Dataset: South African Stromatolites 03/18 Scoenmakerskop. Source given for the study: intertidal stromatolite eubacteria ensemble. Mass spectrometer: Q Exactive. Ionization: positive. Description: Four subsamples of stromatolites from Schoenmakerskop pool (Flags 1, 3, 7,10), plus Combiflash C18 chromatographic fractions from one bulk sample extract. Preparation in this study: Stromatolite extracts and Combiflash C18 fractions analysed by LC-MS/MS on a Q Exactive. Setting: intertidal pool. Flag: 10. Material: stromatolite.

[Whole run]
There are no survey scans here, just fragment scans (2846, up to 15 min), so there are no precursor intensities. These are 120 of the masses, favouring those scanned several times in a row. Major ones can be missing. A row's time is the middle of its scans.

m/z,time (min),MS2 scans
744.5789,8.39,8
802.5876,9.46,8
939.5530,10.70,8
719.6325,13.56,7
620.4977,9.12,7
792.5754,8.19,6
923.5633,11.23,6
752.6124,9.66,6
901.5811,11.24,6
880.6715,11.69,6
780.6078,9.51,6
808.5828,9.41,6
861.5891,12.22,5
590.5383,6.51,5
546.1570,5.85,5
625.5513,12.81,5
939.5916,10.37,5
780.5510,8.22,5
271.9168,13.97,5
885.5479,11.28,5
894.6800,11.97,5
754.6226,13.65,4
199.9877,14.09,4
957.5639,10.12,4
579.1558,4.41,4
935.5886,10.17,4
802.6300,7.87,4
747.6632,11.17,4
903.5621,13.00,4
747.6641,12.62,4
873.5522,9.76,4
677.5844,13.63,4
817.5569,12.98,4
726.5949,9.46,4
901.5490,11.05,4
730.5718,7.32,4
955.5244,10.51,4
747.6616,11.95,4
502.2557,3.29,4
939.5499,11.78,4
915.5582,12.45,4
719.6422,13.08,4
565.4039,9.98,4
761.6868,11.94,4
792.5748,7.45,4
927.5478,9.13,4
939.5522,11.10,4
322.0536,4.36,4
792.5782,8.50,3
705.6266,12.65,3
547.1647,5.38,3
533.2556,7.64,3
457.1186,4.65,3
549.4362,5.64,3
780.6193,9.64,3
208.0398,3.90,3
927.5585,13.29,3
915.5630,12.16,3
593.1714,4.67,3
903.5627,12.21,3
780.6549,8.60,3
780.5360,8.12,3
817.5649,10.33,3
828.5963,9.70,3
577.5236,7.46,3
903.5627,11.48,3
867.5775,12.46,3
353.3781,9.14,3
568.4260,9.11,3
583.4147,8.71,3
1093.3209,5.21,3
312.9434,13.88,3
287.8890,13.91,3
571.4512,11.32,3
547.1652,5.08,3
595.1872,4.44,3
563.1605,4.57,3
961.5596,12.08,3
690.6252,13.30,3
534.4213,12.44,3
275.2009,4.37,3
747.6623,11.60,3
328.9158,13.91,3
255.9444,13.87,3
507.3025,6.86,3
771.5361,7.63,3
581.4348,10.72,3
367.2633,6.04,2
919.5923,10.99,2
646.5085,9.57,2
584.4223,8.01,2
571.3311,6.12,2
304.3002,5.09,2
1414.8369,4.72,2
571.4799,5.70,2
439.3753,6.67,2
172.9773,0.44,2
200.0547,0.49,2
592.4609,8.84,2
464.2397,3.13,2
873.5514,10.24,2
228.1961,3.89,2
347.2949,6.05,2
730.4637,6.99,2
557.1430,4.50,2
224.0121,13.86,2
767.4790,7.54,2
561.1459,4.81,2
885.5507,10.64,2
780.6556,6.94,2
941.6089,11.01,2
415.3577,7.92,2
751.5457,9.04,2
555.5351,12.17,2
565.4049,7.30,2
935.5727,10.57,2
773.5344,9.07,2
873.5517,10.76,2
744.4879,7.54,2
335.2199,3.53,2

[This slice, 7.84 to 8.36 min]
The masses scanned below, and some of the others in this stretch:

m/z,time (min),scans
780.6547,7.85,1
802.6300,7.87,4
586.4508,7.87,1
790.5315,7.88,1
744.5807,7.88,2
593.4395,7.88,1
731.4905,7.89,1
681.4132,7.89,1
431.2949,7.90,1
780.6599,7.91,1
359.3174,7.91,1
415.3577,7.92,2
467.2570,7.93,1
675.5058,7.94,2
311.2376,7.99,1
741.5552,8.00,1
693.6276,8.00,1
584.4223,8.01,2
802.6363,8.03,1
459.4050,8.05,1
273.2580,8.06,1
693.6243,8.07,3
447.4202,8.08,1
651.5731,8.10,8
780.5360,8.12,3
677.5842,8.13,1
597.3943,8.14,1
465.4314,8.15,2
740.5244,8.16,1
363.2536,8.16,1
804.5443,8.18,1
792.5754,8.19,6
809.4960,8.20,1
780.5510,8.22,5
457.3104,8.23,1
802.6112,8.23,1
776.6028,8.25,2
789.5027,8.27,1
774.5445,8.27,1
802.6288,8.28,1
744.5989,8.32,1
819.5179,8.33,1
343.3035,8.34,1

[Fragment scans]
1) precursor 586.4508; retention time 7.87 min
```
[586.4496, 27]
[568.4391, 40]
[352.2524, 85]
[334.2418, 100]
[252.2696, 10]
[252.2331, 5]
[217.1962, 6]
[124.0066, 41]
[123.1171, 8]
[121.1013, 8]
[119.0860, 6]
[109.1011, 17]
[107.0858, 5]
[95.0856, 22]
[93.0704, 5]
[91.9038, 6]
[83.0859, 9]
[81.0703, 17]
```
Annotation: Ion C33H64NO5S+, likely [M+H]+ of C33H63NO5S; structure open. Class: Fatty Acyls.
Peaks: 81.0703 = C6H9+; 83.0859 = C6H11+; 93.0704 = C7H9+; 95.0856 = C7H11+; 107.0858 = C8H11+; 109.1011 = C8H13+; 119.0860 = C9H11+; 121.1013 = C9H13+; 123.1171 = C9H15+; 124.0066 = C2H6NO3S+; 217.1962 = C16H25+; 252.2331 = C16H30NO+; 252.2696 = C17H34N+; 334.2418 = C17H36NO3S+; 352.2524 = C17H38NO4S+; 568.4391 = C33H62NO4S+ (loss of H2O); 586.4496 = precursor

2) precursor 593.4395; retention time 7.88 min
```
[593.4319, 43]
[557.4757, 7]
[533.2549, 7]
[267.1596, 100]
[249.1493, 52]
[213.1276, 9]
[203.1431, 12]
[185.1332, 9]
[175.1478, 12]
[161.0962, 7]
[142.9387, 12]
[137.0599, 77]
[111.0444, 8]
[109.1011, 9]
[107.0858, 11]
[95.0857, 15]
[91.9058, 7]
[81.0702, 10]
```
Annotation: Tentative composition C35H61O7+.
Peaks: 81.0702 = C6H9+; 95.0857 = C7H11+; 107.0858 = C8H11+; 109.1011 = C8H13+; 111.0444 = C6H7O2+; 137.0599 = C8H9O2+; 161.0962 = C11H13O+; 175.1478 = C13H19+; 185.1332 = C14H17+; 203.1431 = C14H19O+; 213.1276 = C15H17O+; 249.1493 = C15H21O3+; 267.1596 = C15H23O4+

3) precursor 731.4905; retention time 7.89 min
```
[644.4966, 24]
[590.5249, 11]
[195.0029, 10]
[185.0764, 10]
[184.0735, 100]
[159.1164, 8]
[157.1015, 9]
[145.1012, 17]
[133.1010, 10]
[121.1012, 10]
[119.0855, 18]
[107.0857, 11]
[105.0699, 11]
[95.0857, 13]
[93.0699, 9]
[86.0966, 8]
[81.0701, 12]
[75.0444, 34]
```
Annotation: By mass alone: 159.1164 C12H15+, 157.1015 C12H13+, 145.1012 C11H13+, 133.1010 C10H13+, 121.1012 C9H13+, 119.0855 C9H11+, 107.0857 C8H11+, 105.0699 C8H9+, 95.0857 C7H11+, 93.0699 C7H9+, 86.0966 C5H12N+, 81.0701 C6H9+, 75.0444 C3H7O2+. Formula: undetermined. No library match.

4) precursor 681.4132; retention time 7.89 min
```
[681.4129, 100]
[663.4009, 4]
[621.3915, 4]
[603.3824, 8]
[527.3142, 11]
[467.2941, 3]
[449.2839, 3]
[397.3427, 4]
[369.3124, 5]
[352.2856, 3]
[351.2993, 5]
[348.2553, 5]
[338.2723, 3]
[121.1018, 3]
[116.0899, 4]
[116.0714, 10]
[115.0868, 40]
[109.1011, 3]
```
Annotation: Ion formula C42H58NaO6+; adduct and structure open. A better scan would help confirm this.

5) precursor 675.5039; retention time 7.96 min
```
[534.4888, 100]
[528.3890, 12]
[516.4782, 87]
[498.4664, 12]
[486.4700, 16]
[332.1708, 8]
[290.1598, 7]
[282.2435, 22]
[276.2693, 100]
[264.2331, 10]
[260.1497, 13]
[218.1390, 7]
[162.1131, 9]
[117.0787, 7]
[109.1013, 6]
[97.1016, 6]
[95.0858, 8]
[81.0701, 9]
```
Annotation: Ion C36H72N2O7P+, likely [M+H]+ of C36H71N2O7P; structure open. Class: Organic phosphoric acids and derivatives.
Peaks: 81.0701 = C6H9+; 95.0858 = C7H11+; 97.1016 = C7H13+; 109.1013 = C8H13+; 162.1131 = C7H16NO3+; 218.1390 = C10H20NO4+; 264.2331 = C17H30NO+; 276.2693 = C19H34N+; 282.2435 = C17H32NO2+; 498.4664 = C34H60NO+; 516.4782 = C34H62NO2+; 534.4888 = C34H64NO3+

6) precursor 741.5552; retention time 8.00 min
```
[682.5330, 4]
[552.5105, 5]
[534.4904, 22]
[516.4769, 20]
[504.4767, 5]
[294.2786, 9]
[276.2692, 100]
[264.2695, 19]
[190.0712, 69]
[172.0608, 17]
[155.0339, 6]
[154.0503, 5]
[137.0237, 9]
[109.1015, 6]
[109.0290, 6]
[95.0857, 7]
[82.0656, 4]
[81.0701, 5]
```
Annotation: Tentative composition C41H78N2O7P+.
Peaks: 81.0701 = C6H9+; 82.0656 = C5H8N+; 95.0857 = C7H11+; 109.0290 = C6H5O2+; 109.1015 = C8H13+; 137.0237 = C7H5O3+; 154.0503 = C7H8NO3+; 155.0339 = C7H7O4+; 172.0608 = C7H10NO4+; 264.2695 = C18H34N+; 276.2692 = C19H34N+; 294.2786 = C19H36NO+; 504.4767 = C33H62NO2+; 516.4769 = C34H62NO2+; 534.4904 = C34H64NO3+

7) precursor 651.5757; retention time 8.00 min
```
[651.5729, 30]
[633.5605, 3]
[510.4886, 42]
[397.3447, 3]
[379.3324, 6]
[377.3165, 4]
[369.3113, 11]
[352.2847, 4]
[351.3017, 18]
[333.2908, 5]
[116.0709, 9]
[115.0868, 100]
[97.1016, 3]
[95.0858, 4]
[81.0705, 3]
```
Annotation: By mass alone: 116.0709 C5H10NO2+, 115.0868 C5H11N2O+. Formula: undetermined. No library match.

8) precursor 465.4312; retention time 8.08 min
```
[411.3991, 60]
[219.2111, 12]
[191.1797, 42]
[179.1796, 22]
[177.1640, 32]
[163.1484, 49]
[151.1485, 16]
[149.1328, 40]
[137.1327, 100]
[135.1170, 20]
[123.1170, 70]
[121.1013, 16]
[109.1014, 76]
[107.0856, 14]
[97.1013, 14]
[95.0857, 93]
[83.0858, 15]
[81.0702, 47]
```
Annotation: Ion C30H57O3+, likely [M+H]+ of C30H56O3; structure open.
Peaks: 81.0702 = C6H9+; 83.0858 = C6H11+; 95.0857 = C7H11+; 97.1013 = C7H13+; 107.0856 = C8H11+; 109.1014 = C8H13+; 121.1013 = C9H13+; 123.1170 = C9H15+; 135.1170 = C10H15+; 137.1327 = C10H17+; 149.1328 = C11H17+; 151.1485 = C11H19+; 163.1484 = C12H19+; 177.1640 = C13H21+; 179.1796 = C13H23+; 191.1797 = C14H23+; 219.2111 = C16H27+; 411.3991 = C30H51+ (loss of 3 H2O)

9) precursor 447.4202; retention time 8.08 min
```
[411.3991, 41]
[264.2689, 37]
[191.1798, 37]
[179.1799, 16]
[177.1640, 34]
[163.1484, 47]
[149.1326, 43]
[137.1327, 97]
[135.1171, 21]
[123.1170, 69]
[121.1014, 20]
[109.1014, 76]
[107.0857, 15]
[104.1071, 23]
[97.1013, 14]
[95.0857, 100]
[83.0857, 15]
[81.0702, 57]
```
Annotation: Comes out with scan 8, and together they fit one molecule, C30H56O3, as [M+H]+ there and [M+H-H2O]+ here. That would make the ion C30H55O2+.
Possible structures for C30H54O2 [M+H]+ (probability): 11% CC(=CCCC1C(C)(O)CCC2C(C)(C)CCCC21C)CCC1C(C)(C)CCCC1(C)O; 5% CC1(C)CCCC2(C)C1CCC(C)(O)C2CCC1C(C)(O)CCC2C(C)(C)CCCC21C; 84% other
Peaks: 81.0702 = C6H9+; 83.0857 = C6H11+; 95.0857 = C7H11+; 97.1013 = C7H13+; 107.0857 = C8H11+; 109.1014 = C8H13+; 121.1014 = C9H13+; 123.1170 = C9H15+; 135.1171 = C10H15+; 137.1327 = C10H17+; 149.1326 = C11H17+; 163.1484 = C12H19+; 177.1640 = C13H21+; 179.1799 = C13H23+; 191.1798 = C14H23+; 411.3991 = C30H51+ (loss of 2 H2O)

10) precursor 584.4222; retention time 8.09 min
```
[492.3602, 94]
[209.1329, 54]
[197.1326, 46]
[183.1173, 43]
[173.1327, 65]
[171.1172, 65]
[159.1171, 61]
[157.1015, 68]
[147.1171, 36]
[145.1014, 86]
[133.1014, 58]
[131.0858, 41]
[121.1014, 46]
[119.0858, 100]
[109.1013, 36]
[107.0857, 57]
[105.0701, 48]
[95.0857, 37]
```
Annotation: By mass alone: 173.1327 C13H17+, 171.1172 C13H15+, 159.1171 C12H15+, 157.1015 C12H13+, 147.1171 C11H15+, 145.1014 C11H13+, 133.1014 C10H13+, 131.0858 C10H11+, 121.1014 C9H13+, 119.0858 C9H11+, 109.1013 C8H13+, 107.0857 C8H11+, 105.0701 C8H9+, 95.0857 C7H11+. Candidate ion formulas, none certain: C38H54N3O2+ 0.25. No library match.

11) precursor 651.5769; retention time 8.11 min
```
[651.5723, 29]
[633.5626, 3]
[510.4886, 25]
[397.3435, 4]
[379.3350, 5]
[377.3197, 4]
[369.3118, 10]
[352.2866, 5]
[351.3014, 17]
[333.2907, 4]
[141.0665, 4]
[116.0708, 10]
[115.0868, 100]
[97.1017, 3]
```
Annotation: By mass alone: 116.0708 C5H10NO2+, 115.0868 C5H11N2O+. Formula: undetermined. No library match.

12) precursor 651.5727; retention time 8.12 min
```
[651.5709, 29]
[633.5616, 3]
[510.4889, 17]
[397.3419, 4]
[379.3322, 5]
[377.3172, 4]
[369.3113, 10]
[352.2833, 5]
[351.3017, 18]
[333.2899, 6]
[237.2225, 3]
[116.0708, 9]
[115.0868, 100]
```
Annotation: By mass alone: 116.0708 C5H10NO2+, 115.0868 C5H11N2O+. Formula: undetermined. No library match.

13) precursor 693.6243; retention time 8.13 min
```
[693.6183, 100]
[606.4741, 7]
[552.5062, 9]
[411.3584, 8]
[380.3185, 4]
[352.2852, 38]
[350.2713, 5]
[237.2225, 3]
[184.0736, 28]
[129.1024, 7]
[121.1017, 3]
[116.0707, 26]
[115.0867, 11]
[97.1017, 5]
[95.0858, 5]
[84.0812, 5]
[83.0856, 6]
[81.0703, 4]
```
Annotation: By mass alone: 129.1024 C6H13N2O+, 121.1017 C9H13+, 116.0707 C5H10NO2+, 115.0867 C5H11N2O+, 97.1017 C7H13+, 95.0858 C7H11+, 84.0812 C5H10N+, 83.0856 C6H11+, 81.0703 C6H9+. Formula: undetermined. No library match.

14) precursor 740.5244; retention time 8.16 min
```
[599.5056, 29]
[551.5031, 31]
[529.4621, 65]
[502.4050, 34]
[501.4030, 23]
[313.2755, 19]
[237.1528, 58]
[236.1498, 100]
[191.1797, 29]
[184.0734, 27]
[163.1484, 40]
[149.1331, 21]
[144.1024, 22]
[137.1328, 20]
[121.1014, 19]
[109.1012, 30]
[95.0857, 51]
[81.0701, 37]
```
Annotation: Tentative composition C41H75NO8P+. Class: Glycerophospholipids.
Peaks: 81.0701 = C6H9+; 95.0857 = C7H11+; 109.1012 = C8H13+; 121.1014 = C9H13+; 137.1328 = C10H17+; 144.1024 = C7H14NO2+; 149.1331 = C11H17+; 163.1484 = C12H19+; 184.0734 = C5H15NO4P+; 191.1797 = C14H23+; 236.1498 = C10H22NO5+; 313.2755 = C19H37O3+; 529.4621 = C35H61O3+; 551.5031 = C35H67O4+; 599.5056 = C39H67O4+

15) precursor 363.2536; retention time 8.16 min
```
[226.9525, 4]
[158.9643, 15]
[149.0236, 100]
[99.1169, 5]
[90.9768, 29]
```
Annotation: Tentatively Diheptyl phthalate, CCCCCCCOC(=O)c1ccccc1C(=O)OCCCCCCC or a related isomer (C22H34O4, [M+H]+). Class: Benzene and substituted derivatives.
Peaks: 99.1169 = C7H15+; 149.0236 = C8H5O3+

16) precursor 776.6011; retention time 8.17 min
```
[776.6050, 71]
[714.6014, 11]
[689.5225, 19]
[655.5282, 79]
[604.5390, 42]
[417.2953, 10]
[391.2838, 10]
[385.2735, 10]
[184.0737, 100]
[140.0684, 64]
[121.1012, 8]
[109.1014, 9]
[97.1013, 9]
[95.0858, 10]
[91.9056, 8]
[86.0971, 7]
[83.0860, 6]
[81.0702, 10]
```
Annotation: By mass alone: 121.1012 C9H13+, 109.1014 C8H13+, 97.1013 C7H13+, 95.0858 C7H11+, 86.0971 C5H12N+, 83.0860 C6H11+, 81.0702 C6H9+. Formula: undetermined. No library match.

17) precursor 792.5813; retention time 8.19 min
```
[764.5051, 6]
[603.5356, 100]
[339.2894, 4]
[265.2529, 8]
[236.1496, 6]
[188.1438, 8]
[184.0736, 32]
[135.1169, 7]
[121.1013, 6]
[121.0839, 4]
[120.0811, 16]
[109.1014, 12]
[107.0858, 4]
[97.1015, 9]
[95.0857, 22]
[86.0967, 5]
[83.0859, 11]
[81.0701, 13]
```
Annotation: By mass alone: 135.1169 C10H15+, 121.1013 C9H13+, 120.0811 C8H10N+, 109.1014 C8H13+, 97.1015 C7H13+, 95.0857 C7H11+, 86.0967 C5H12N+, 83.0859 C6H11+, 81.0701 C6H9+. Commonly read as 120.0811 (phenylalanine immonium), though other structures fit. Formula: undetermined. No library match.

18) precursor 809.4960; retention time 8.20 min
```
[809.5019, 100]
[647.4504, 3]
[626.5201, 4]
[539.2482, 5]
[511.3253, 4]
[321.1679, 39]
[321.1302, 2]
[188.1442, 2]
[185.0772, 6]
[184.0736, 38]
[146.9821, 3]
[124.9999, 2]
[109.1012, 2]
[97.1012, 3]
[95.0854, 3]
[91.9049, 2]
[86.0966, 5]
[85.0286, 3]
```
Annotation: By mass alone: 109.1012 C8H13+, 97.1012 C7H13+, 95.0854 C7H11+, 86.0966 C5H12N+, 85.0286 C4H5O2+. Formula: undetermined. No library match.

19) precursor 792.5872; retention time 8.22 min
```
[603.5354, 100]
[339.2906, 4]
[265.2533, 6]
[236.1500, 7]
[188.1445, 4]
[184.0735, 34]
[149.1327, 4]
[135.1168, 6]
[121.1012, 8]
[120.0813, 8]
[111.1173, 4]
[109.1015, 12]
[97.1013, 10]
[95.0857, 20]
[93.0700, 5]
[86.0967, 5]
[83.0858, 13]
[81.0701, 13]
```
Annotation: By mass alone: 135.1168 C10H15+, 121.1012 C9H13+, 120.0813 C8H10N+, 109.1015 C8H13+, 97.1013 C7H13+, 95.0857 C7H11+, 86.0967 C5H12N+, 83.0858 C6H11+, 81.0701 C6H9+. Formula: undetermined. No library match.

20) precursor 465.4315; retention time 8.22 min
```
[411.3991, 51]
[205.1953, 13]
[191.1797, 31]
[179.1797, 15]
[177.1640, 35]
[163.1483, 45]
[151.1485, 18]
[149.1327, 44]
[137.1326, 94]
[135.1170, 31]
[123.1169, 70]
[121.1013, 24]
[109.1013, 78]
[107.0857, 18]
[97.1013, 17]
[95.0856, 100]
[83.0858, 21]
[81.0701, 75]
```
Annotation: Ion C30H57O3+, likely [M+H]+ of C30H56O3; structure open.
Peaks: 81.0701 = C6H9+; 83.0858 = C6H11+; 95.0856 = C7H11+; 97.1013 = C7H13+; 107.0857 = C8H11+; 109.1013 = C8H13+; 121.1013 = C9H13+; 123.1169 = C9H15+; 135.1170 = C10H15+; 137.1326 = C10H17+; 149.1327 = C11H17+; 151.1485 = C11H19+; 163.1483 = C12H19+; 177.1640 = C13H21+; 179.1797 = C13H23+; 191.1797 = C14H23+; 205.1953 = C15H25+; 411.3991 = C30H51+ (loss of 3 H2O)

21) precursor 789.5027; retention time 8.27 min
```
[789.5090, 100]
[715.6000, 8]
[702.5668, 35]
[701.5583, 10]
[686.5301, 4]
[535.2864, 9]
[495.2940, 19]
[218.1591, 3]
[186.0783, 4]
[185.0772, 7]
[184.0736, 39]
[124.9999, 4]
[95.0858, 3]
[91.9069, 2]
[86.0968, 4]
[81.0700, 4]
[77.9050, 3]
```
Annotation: By mass alone: 95.0858 C7H11+, 86.0968 C5H12N+, 81.0700 C6H9+. Formula: undetermined. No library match.

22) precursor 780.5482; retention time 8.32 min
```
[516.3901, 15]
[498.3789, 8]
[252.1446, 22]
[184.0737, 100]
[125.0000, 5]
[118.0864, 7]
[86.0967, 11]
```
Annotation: Tentative composition C42H80NNaO8P+. This ion alone may not settle the call.
Peaks: 86.0967 = C5H12N+; 118.0864 = C5H12NO2+

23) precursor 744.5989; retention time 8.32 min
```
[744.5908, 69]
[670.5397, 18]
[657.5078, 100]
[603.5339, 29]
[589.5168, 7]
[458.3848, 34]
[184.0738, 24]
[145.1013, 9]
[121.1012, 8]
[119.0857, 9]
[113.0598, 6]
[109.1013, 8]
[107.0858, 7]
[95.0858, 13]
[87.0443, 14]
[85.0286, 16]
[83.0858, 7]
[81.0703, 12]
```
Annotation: By mass alone: 145.1013 C11H13+, 121.1012 C9H13+, 119.0857 C9H11+, 113.0598 C6H9O2+, 109.1013 C8H13+, 107.0858 C8H11+, 95.0858 C7H11+, 87.0443 C4H7O2+, 85.0286 C4H5O2+, 83.0858 C6H11+, 81.0703 C6H9+. Formula: undetermined. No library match.

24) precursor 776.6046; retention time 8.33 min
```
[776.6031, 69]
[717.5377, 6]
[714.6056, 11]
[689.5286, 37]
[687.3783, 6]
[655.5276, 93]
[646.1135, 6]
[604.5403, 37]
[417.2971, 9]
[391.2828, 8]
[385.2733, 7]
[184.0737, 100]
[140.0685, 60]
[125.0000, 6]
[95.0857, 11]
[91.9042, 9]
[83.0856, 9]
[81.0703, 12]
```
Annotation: By mass alone: 95.0857 C7H11+, 83.0856 C6H11+, 81.0703 C6H9+. Formula: undetermined. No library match.

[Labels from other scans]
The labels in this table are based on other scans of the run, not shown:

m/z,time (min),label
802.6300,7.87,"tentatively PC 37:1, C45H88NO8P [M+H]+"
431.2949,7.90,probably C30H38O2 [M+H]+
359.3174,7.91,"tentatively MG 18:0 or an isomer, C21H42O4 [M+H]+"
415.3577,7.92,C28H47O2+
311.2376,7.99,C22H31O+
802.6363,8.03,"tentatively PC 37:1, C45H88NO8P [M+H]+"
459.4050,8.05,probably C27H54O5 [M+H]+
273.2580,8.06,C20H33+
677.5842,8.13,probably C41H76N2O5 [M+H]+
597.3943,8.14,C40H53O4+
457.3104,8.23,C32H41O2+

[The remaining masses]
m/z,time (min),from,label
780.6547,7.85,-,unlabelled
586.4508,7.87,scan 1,probably C33H63NO5S [M+H]+
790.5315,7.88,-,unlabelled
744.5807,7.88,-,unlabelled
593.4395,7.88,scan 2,tentatively C35H61O7+
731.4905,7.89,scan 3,unlabelled
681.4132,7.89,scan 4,probably C42H58NaO6+
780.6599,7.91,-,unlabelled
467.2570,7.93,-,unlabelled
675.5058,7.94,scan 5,probably C36H71N2O7P [M+H]+
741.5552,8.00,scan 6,tentatively C41H78N2O7P+
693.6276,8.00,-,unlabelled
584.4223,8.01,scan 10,unlabelled
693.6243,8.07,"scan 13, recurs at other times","unlabelled (perhaps background, or a peak's tail)"
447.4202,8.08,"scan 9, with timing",probably [M+H-H2O]+ of the molecule that gives 465.4314 (C30H56O3)
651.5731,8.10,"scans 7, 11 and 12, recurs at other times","unlabelled (perhaps background, or a peak's tail)"
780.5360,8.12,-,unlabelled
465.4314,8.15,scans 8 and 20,probably C30H56O3 [M+H]+
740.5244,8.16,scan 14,tentatively C41H75NO8P+
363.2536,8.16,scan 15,"tentatively Diheptyl phthalate or an isomer, C22H34O4 [M+H]+, usually a lab contaminant"
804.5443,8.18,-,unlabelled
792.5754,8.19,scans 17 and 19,unlabelled
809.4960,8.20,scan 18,unlabelled
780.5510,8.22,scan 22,tentatively C42H80NNaO8P+
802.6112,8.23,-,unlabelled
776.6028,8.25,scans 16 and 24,unlabelled
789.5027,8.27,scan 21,unlabelled
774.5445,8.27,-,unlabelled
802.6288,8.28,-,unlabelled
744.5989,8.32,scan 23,unlabelled
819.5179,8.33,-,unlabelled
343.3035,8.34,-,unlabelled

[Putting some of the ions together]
- At 8.15 min, 2 masses probably come from one molecule, C30H56O3: 465.4314 [M+H]+ and 447.4202 [M+H-H2O]+.